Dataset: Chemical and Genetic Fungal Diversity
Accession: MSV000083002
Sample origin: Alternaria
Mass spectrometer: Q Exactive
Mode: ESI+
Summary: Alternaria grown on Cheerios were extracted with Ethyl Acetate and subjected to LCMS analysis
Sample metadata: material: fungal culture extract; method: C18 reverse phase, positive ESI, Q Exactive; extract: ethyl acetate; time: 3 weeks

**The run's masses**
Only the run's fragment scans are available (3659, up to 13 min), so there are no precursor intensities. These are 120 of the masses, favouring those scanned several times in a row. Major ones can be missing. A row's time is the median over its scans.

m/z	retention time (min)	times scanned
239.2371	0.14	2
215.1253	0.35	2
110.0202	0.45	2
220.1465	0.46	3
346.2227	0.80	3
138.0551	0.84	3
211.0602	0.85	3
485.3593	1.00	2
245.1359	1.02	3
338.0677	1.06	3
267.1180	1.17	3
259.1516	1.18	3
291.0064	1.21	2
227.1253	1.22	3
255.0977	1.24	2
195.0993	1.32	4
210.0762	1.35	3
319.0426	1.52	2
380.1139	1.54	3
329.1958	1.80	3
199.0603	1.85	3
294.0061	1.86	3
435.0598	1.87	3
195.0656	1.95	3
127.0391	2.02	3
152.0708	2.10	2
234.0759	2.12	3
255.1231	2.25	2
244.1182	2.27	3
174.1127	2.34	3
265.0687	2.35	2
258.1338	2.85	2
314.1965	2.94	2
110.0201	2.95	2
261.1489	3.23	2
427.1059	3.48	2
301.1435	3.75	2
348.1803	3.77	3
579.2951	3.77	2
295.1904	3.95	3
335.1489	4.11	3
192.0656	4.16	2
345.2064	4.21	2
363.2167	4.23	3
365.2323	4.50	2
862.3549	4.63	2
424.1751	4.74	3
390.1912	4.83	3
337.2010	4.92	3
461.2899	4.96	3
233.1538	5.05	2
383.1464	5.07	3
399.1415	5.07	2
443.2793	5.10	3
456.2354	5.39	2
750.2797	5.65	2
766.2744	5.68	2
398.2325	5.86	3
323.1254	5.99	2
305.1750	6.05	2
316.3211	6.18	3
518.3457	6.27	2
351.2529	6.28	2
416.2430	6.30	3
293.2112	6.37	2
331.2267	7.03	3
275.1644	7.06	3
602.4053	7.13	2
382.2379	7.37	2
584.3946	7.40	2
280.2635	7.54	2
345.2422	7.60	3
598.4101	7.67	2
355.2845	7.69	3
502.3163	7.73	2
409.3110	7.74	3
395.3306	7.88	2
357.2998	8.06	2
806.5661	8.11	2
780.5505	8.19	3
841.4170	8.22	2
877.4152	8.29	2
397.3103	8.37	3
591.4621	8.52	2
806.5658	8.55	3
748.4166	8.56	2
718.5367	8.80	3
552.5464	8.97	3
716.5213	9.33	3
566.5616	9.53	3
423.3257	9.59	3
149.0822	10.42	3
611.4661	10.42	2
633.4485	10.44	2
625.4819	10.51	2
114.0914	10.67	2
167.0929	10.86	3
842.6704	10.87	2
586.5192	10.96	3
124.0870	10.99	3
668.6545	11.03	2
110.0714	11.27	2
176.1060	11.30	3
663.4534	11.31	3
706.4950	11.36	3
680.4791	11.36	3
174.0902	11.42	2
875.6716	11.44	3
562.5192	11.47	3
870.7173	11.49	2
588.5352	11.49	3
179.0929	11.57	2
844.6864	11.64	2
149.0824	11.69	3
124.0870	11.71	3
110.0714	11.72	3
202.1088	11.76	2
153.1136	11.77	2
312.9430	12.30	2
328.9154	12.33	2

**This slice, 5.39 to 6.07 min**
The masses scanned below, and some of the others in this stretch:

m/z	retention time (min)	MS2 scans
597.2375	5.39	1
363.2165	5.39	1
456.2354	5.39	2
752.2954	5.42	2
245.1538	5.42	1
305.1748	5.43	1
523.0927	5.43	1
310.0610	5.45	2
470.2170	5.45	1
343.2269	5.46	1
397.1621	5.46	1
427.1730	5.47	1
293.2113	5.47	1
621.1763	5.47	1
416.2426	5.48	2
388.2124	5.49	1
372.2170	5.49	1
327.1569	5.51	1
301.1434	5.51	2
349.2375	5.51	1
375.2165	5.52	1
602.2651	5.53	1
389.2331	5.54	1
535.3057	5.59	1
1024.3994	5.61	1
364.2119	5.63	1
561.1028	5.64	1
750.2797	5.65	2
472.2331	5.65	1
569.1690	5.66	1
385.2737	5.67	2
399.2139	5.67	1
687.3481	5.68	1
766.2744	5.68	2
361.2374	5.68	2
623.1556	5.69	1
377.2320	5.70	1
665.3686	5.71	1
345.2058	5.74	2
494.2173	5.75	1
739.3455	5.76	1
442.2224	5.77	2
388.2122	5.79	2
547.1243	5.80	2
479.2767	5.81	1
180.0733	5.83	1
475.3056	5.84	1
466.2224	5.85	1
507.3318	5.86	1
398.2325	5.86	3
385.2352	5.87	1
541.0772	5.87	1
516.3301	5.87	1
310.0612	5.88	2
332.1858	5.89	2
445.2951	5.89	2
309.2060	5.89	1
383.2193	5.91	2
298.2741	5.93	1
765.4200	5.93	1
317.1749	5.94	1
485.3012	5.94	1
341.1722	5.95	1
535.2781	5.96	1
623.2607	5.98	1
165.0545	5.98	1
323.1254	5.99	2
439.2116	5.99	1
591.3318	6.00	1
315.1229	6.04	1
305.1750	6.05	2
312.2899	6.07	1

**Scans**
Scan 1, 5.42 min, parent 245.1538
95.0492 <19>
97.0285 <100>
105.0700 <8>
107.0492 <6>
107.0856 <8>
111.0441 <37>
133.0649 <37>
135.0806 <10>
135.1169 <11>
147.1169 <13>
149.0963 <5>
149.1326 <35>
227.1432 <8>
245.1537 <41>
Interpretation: The ion is C16H21O2+.
Annotated peaks:
- 95.0492 C6H7O+
- 97.0285 C5H5O2+
- 105.0700 C8H9+
- 107.0492 C7H7O+
- 107.0856 C8H11+
- 111.0441 C6H7O2+
- 133.0649 C9H9O+
- 135.0806 C9H11O+
- 135.1169 C10H15+
- 147.1169 C11H15+
- 149.0963 C10H13O+
- 149.1326 C11H17+
- 227.1432 C16H19O+
- 245.1537 C16H21O2+ (precursor)

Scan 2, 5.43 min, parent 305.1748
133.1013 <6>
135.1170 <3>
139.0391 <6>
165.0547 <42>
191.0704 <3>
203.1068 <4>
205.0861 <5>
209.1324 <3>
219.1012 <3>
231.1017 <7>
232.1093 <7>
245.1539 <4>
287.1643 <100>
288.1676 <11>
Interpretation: The ion is C18H25O4+.
Annotated peaks:
- 133.1013 C10H13+
- 139.0391 C7H7O3+
- 165.0547 C9H9O3+
- 203.1068 C13H15O2+
- 205.0861 C12H13O3+
- 231.1017 C14H15O3+
- 245.1539 C16H21O2+
- 287.1643 C18H23O3+

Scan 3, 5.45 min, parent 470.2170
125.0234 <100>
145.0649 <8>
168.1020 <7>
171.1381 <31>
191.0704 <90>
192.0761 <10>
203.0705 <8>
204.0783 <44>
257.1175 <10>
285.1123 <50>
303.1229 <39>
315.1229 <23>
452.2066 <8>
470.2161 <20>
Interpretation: C26H32NO7+ fits the precursor's mass; [M+H]+ of C26H31NO7. Structure not assigned.
Annotated peaks:
- 125.0234 C6H5O3+
- 145.0649 C10H9O+
- 168.1020 C9H14NO2+
- 171.1381 C10H19O2+
- 191.0704 C11H11O3+
- 203.0705 C12H11O3+
- 204.0783 C12H12O3+•
- 257.1175 C16H17O3+
- 285.1123 C17H17O4+
- 303.1229 C17H19O5+
- 315.1229 C18H19O5+
- 452.2066 C26H30NO6+
- 470.2161 C26H32NO7+ (precursor)

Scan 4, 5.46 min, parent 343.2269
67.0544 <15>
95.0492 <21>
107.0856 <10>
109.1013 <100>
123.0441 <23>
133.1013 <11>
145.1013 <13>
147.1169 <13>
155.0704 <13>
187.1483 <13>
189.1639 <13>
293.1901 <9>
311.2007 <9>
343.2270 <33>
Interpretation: The ion is C22H31O3+. Class: Prenol lipids.
Annotated peaks:
- 67.0544 C5H7+
- 95.0492 C6H7O+
- 107.0856 C8H11+
- 109.1013 C8H13+
- 123.0441 C7H7O2+
- 133.1013 C10H13+
- 145.1013 C11H13+
- 147.1169 C11H15+
- 155.0704 C8H11O3+
- 187.1483 C14H19+
- 189.1639 C14H21+
- 293.1901 C21H25O+
- 311.2007 C21H27O2+
- 343.2270 C22H31O3+ (precursor)

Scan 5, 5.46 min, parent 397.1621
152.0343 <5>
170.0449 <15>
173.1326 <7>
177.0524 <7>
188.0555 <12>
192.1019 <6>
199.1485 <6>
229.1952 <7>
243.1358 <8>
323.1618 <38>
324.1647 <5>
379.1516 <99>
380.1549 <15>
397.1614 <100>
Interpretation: C21H26NaO6+; most likely C21H26O6 as [M+Na]+. No structure assigned.
Annotated peaks:
- 173.1326 C13H17+
- 177.0524 C8H10NaO3+
- 199.1485 C15H19+
- 229.1952 C17H25+
- 243.1358 C14H20NaO2+
- 323.1618 C19H24NaO3+
- 379.1516 C21H24NaO5+
- 397.1614 C21H26NaO6+ (precursor)

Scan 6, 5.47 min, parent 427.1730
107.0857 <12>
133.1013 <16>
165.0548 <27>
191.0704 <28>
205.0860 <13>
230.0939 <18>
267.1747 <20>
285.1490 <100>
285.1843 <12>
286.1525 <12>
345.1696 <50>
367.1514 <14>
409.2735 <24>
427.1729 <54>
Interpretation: Ion formula probably C22H28NaO7+.
Annotated peaks:
- 107.0857 C8H11+
- 133.1013 C10H13+
- 165.0548 C9H9O3+
- 191.0704 C11H11O3+
- 205.0860 C12H13O3+
- 230.0939 C14H14O3+•
- 267.1747 C19H23O+
- 285.1490 C18H21O3+
- 285.1843 C19H25O2+
- 345.1696 C20H25O5+
- 367.1514 C20H24NaO5+
- 427.1729 C22H28NaO7+ (precursor)

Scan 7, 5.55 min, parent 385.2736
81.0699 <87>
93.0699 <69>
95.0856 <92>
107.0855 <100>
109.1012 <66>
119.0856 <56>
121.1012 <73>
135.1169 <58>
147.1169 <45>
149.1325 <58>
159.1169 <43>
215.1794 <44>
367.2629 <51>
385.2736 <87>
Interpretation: The ion is C25H37O3+.
Annotated peaks:
- 81.0699 C6H9+
- 93.0699 C7H9+
- 95.0856 C7H11+
- 107.0855 C8H11+
- 109.1012 C8H13+
- 119.0856 C9H11+
- 121.1012 C9H13+
- 135.1169 C10H15+
- 147.1169 C11H15+
- 149.1325 C11H17+
- 159.1169 C12H15+
- 215.1794 C16H23+
- 367.2629 C25H35O2+
- 385.2736 C25H37O3+ (precursor)

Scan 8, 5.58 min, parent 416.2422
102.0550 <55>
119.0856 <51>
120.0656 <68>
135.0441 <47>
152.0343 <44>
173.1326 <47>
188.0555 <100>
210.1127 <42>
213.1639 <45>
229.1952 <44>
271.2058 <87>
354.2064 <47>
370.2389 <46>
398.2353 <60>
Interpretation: The ion is C24H34NO5+.
Annotated peaks:
- 102.0550 C4H8NO2+
- 119.0856 C9H11+
- 120.0656 C4H10NO3+
- 135.0441 C8H7O2+
- 152.0343 C7H6NO3+
- 173.1326 C13H17+
- 188.0555 C7H10NO5+
- 210.1127 C11H16NO3+
- 213.1639 C16H21+
- 229.1952 C17H25+
- 271.2058 C19H27O+
- 354.2064 C22H28NO3+
- 370.2389 C23H32NO3+

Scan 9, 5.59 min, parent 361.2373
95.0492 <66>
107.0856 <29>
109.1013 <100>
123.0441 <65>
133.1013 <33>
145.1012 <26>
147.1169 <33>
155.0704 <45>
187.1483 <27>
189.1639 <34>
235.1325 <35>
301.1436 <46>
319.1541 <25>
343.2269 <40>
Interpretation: The ion is C22H33O4+. Class: Prenol lipids.
Annotated peaks:
- 95.0492 C6H7O+
- 107.0856 C8H11+
- 109.1013 C8H13+
- 123.0441 C7H7O2+
- 133.1013 C10H13+
- 145.1012 C11H13+
- 147.1169 C11H15+
- 155.0704 C8H11O3+
- 187.1483 C14H19+
- 189.1639 C14H21+
- 235.1325 C14H19O3+
- 343.2269 C22H31O3+

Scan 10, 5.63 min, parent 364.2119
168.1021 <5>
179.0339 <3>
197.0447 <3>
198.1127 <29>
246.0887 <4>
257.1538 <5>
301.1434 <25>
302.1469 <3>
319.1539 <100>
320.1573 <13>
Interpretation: The ion is C20H30NO5+.
Annotated peaks:
- 168.1021 C9H14NO2+
- 198.1127 C10H16NO3+
- 257.1538 C17H21O2+
- 301.1434 C18H21O4+
- 319.1539 C18H23O5+

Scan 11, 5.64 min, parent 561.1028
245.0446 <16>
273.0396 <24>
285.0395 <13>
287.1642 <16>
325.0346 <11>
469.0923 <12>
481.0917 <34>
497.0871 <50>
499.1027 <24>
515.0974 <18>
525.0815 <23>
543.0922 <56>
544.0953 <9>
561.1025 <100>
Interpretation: The ion is C29H21O12+.
Annotated peaks:
- 245.0446 C13H9O5+
- 273.0396 C14H9O6+
- 285.0395 C15H9O6+
- 325.0346 C17H9O7+
- 469.0923 C27H17O8+
- 481.0917 C28H17O8+
- 497.0871 C28H17O9+
- 499.1027 C28H19O9+
- 515.0974 C28H19O10+
- 525.0815 C29H17O10+
- 543.0922 C29H19O11+
- 561.1025 C29H21O12+ (precursor)

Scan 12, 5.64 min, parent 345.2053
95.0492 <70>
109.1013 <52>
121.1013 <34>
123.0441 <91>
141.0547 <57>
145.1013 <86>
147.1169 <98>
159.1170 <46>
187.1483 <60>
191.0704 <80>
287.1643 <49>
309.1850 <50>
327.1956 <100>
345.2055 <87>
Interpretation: The ion is C21H29O4+.
Annotated peaks:
- 95.0492 C6H7O+
- 109.1013 C8H13+
- 121.1013 C9H13+
- 123.0441 C7H7O2+
- 141.0547 C7H9O3+
- 145.1013 C11H13+
- 147.1169 C11H15+
- 159.1170 C12H15+
- 187.1483 C14H19+
- 191.0704 C11H11O3+
- 287.1643 C18H23O3+
- 309.1850 C21H25O2+
- 327.1956 C21H27O3+
- 345.2055 C21H29O4+ (precursor)

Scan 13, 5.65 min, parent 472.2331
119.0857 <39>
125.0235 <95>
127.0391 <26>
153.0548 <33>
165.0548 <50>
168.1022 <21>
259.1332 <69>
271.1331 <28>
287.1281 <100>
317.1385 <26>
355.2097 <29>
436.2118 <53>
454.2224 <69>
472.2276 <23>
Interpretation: The ion is C26H34NO7+.
Annotated peaks:
- 119.0857 C9H11+
- 125.0235 C6H5O3+
- 127.0391 C6H7O3+
- 153.0548 C8H9O3+
- 165.0548 C9H9O3+
- 168.1022 C9H14NO2+
- 259.1332 C16H19O3+
- 271.1331 C17H19O3+
- 287.1281 C17H19O4+
- 317.1385 C18H21O5+
- 436.2118 C26H30NO5+
- 454.2224 C26H32NO6+

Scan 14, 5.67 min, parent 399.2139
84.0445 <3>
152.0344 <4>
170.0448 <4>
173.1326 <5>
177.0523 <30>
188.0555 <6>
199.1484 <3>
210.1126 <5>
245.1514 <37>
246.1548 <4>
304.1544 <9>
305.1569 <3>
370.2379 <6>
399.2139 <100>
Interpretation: C22H32NaO5+; most likely C22H32O5 as [M+Na]+. No structure assigned.
Annotated peaks:
- 173.1326 C13H17+
- 177.0523 C8H10NaO3+
- 199.1484 C15H19+
- 245.1514 C14H22NaO2+
- 399.2139 C22H32NaO5+ (precursor)

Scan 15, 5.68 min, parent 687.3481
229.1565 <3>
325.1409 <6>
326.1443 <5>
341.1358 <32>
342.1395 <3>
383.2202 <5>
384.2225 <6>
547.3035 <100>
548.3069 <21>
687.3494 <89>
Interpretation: No confident formula. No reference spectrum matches.

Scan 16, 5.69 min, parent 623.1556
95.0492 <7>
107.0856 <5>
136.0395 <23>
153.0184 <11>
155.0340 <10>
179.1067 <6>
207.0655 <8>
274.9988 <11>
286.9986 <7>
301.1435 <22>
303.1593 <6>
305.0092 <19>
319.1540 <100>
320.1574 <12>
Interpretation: Low-mass fragments fit 155.0340 C7H7O4+, 107.0856 C8H11+, 95.0492 C6H7O+. No confident formula. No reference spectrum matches.

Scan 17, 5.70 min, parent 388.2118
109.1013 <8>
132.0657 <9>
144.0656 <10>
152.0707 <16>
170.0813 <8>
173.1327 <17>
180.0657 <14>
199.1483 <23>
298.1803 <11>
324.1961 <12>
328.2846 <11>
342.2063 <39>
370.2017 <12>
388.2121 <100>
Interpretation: The ion is C22H30NO5+.
Annotated peaks:
- 109.1013 C8H13+
- 132.0657 C5H10NO3+
- 144.0656 C6H10NO3+
- 152.0707 C8H10NO2+
- 170.0813 C8H12NO3+
- 173.1327 C13H17+
- 180.0657 C9H10NO3+
- 199.1483 C15H19+
- 298.1803 C19H24NO2+
- 324.1961 C21H26NO2+
- 342.2063 C21H28NO3+
- 370.2017 C22H28NO4+
- 388.2121 C22H30NO5+ (precursor)

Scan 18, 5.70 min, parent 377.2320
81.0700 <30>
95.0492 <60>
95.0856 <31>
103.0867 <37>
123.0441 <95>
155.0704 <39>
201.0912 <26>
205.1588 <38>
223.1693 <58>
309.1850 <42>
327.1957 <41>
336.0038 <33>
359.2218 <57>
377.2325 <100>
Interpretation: Elutes with scan 14, and together they fit one molecule, C22H32O5, as [M+Na]+ there and [M+H]+ here. So this ion is probably C22H33O5+.
Annotated peaks:
- 81.0700 C6H9+
- 95.0492 C6H7O+
- 95.0856 C7H11+
- 123.0441 C7H7O2+
- 155.0704 C8H11O3+
- 201.0912 C13H13O2+
- 205.1588 C14H21O+
- 223.1693 C14H23O2+
- 309.1850 C21H25O2+
- 327.1957 C21H27O3+
- 359.2218 C22H31O4+
- 377.2325 C22H33O5+ (precursor)

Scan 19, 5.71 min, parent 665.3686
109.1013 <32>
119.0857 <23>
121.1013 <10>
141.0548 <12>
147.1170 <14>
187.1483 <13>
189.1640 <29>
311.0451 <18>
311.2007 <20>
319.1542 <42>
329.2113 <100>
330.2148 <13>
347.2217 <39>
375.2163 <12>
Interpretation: Candidate ion formulas, none certain: C39H53O9+ 0.77. The first would be C39H52O9 as [M+H]+. If C39H53O9+: peaks explained: 375.2163 C22H31O5+, 347.2217 C21H31O4+, 329.2113 C21H29O3+, 319.1542 C18H23O5+, 311.2007 C21H27O2+, 189.1640 C14H21+, 187.1483 C14H19+, 147.1170 C11H15+, 141.0548 C7H9O3+, 121.1013 C9H13+, 119.0857 C9H11+, 109.1013 C8H13+. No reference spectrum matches.

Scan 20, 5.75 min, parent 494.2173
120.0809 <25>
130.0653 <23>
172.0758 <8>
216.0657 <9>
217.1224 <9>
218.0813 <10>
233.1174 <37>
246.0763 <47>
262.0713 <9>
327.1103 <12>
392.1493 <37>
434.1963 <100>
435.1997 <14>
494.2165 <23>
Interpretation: The ion is C28H32NO7+.
Annotated peaks:
- 120.0809 C8H10N+
- 130.0653 C9H8N+
- 172.0758 C11H10NO+
- 216.0657 C12H10NO3+
- 217.1224 C14H17O2+
- 218.0813 C12H12NO3+
- 233.1174 C14H17O3+
- 246.0763 C13H12NO4+
- 262.0713 C13H12NO5+
- 327.1103 C18H17NO5+•
- 392.1493 C23H22NO5+
- 434.1963 C26H28NO5+
- 494.2165 C28H32NO7+ (precursor)

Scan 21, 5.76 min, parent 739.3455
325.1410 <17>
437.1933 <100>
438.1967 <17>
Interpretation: Candidate ion formulas, none certain: C37H56O13P+ 0.22. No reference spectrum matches.

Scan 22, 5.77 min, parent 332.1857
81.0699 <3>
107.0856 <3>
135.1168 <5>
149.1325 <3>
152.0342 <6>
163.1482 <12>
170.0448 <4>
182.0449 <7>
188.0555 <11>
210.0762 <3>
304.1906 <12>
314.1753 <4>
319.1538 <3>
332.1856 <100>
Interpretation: The ion is C19H26NO4+.
Annotated peaks:
- 81.0699 C6H9+
- 107.0856 C8H11+
- 135.1168 C10H15+
- 149.1325 C11H17+
- 152.0342 C7H6NO3+
- 163.1482 C12H19+
- 170.0448 C7H8NO4+
- 182.0449 C8H8NO4+
- 210.0762 C10H12NO4+
- 304.1906 C18H26NO3+
- 314.1753 C19H24NO3+
- 332.1856 C19H26NO4+ (precursor)

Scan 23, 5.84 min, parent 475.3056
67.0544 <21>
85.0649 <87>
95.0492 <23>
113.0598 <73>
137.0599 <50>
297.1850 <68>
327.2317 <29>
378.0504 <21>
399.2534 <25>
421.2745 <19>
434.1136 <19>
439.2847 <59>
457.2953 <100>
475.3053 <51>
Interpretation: The ion is C28H43O6+.
Annotated peaks:
- 67.0544 C5H7+
- 85.0649 C5H9O+
- 95.0492 C6H7O+
- 113.0598 C6H9O2+
- 137.0599 C8H9O2+
- 297.1850 C20H25O2+
- 327.2317 C22H31O2+
- 399.2534 C25H35O4+
- 421.2745 C28H37O3+
- 439.2847 C28H39O4+
- 457.2953 C28H41O5+
- 475.3053 C28H43O6+ (precursor)

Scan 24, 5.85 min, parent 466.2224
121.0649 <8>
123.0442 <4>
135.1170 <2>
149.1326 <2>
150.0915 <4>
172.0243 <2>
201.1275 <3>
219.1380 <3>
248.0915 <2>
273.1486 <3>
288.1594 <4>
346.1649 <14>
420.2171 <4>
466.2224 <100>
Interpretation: C27H32NO6+; most likely C27H31NO6 as [M+H]+. No structure assigned.
Annotated peaks:
- 121.0649 C8H9O+
- 123.0442 C7H7O2+
- 135.1170 C10H15+
- 149.1326 C11H17+
- 150.0915 C9H12NO+
- 172.0243 C6H6NO5+
- 201.1275 C14H17O+
- 219.1380 C14H19O2+
- 248.0915 C13H14NO4+
- 273.1486 C17H21O3+
- 288.1594 C17H22NO3+
- 346.1649 C19H24NO5+
- 420.2171 C26H30NO4+
- 466.2224 C27H32NO6+ (precursor)

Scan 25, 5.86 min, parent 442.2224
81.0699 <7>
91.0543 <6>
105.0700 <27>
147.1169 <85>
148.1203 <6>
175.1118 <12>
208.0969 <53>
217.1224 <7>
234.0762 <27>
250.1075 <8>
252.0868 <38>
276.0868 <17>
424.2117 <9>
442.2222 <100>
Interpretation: The ion is C25H32NO6+.
Annotated peaks:
- 81.0699 C6H9+
- 91.0543 C7H7+
- 105.0700 C8H9+
- 147.1169 C11H15+
- 175.1118 C12H15O+
- 208.0969 C11H14NO3+
- 217.1224 C14H17O2+
- 234.0762 C12H12NO4+
- 250.1075 C13H16NO4+
- 252.0868 C12H14NO5+
- 276.0868 C14H14NO5+
- 424.2117 C25H30NO5+
- 442.2222 C25H32NO6+ (precursor)

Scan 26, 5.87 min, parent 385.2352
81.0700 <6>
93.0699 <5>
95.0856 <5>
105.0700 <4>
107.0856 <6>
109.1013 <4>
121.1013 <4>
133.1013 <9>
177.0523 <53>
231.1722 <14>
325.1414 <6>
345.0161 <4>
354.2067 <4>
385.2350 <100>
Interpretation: C22H34NaO4+; most likely C22H34O4 as [M+Na]+. No structure assigned. Class: Prenol lipids.
Annotated peaks:
- 81.0700 C6H9+
- 93.0699 C7H9+
- 95.0856 C7H11+
- 105.0700 C8H9+
- 107.0856 C8H11+
- 109.1013 C8H13+
- 121.1013 C9H13+
- 133.1013 C10H13+
- 177.0523 C8H10NaO3+
- 231.1722 C14H24NaO+
- 385.2350 C22H34NaO4+ (precursor)

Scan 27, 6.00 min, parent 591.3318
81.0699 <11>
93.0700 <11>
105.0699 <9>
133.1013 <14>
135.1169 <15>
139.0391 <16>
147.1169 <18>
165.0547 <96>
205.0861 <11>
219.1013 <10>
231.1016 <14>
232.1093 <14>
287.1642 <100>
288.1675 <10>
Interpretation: The ion is best explained as C36H47O7+.
Annotated peaks:
- 81.0699 C6H9+
- 93.0700 C7H9+
- 105.0699 C8H9+
- 133.1013 C10H13+
- 135.1169 C10H15+
- 139.0391 C7H7O3+
- 147.1169 C11H15+
- 165.0547 C9H9O3+
- 205.0861 C12H13O3+
- 219.1013 C13H15O3+
- 231.1016 C14H15O3+
- 232.1093 C14H16O3+•
- 287.1642 C18H23O3+

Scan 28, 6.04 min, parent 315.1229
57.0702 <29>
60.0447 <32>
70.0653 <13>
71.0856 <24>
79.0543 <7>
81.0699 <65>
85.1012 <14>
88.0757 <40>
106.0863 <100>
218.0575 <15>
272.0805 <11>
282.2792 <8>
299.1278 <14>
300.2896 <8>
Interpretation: Low-mass fragments fit 106.0863 C4H12NO2+, 88.0757 C4H10NO+, 85.1012 C6H13+, 81.0699 C6H9+, 79.0543 C6H7+, 71.0856 C5H11+, 70.0653 C4H8N+, 60.0447 C2H6NO+, 57.0702 C4H9+. No confident formula. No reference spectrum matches.

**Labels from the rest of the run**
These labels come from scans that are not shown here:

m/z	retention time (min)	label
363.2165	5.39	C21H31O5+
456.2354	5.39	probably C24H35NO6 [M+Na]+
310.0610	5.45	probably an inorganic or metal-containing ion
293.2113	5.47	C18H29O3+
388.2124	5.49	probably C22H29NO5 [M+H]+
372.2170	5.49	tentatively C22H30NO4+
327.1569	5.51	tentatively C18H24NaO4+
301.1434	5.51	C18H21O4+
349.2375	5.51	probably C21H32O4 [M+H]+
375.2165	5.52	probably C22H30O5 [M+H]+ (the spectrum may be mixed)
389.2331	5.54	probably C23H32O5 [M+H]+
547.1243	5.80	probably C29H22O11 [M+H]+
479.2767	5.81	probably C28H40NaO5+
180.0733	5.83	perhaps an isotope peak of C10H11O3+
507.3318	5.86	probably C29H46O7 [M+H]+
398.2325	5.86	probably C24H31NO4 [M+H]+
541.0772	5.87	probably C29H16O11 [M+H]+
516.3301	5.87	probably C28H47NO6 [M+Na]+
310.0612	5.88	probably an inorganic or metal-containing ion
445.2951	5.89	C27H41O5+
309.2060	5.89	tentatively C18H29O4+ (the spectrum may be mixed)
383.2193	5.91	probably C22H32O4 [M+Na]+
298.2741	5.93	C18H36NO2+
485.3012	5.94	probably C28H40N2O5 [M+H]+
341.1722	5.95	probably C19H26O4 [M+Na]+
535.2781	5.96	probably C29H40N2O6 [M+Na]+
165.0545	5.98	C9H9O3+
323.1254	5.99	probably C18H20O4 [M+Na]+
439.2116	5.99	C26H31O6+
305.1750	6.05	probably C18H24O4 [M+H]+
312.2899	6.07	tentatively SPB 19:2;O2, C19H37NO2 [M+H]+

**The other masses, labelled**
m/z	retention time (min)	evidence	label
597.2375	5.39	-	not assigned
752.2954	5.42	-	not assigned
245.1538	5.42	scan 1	C16H21O2+
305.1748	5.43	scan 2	C18H25O4+
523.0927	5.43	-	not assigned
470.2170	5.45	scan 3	probably C26H31NO7 [M+H]+
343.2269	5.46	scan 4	C22H31O3+
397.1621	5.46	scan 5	probably C21H26O6 [M+Na]+
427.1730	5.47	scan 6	tentatively C22H28NaO7+
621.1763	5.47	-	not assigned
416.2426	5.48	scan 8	C24H34NO5+
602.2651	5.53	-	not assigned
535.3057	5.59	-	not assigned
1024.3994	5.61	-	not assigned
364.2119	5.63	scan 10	C20H30NO5+
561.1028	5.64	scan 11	C29H21O12+
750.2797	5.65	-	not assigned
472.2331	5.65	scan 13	C26H34NO7+
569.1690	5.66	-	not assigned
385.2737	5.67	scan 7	C25H37O3+
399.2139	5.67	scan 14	probably C22H32O5 [M+Na]+
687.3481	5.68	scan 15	not assigned
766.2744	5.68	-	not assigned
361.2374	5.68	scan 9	C22H33O4+
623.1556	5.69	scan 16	not assigned
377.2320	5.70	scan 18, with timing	probably [M+H]+ of the molecule that gives 399.2139 (C22H32O5)
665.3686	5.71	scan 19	not assigned
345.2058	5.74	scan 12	C21H29O4+
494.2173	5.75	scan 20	C28H32NO7+
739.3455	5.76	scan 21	not assigned
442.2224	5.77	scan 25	C25H32NO6+
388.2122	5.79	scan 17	C22H30NO5+
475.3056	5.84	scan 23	C28H43O6+
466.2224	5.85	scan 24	probably C27H31NO6 [M+H]+
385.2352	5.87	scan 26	probably C22H34O4 [M+Na]+
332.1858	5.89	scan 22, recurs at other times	C19H26NO4+ (perhaps background, or a peak's tail)
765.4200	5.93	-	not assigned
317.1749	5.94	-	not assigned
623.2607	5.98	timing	probably [2M+Na]+ of the molecule that gives 323.1254 (C18H20O4)
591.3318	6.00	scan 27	C36H47O7+
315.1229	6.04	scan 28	not assigned

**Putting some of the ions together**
- At 5.67 min, 2 masses probably come from one molecule, C22H32O5: 399.2139 [M+Na]+ and 377.2320 [M+H]+.
- At 5.99 min, 2 masses probably come from one molecule, C18H20O4: 323.1254 [M+Na]+ and 623.2607 [2M+Na]+.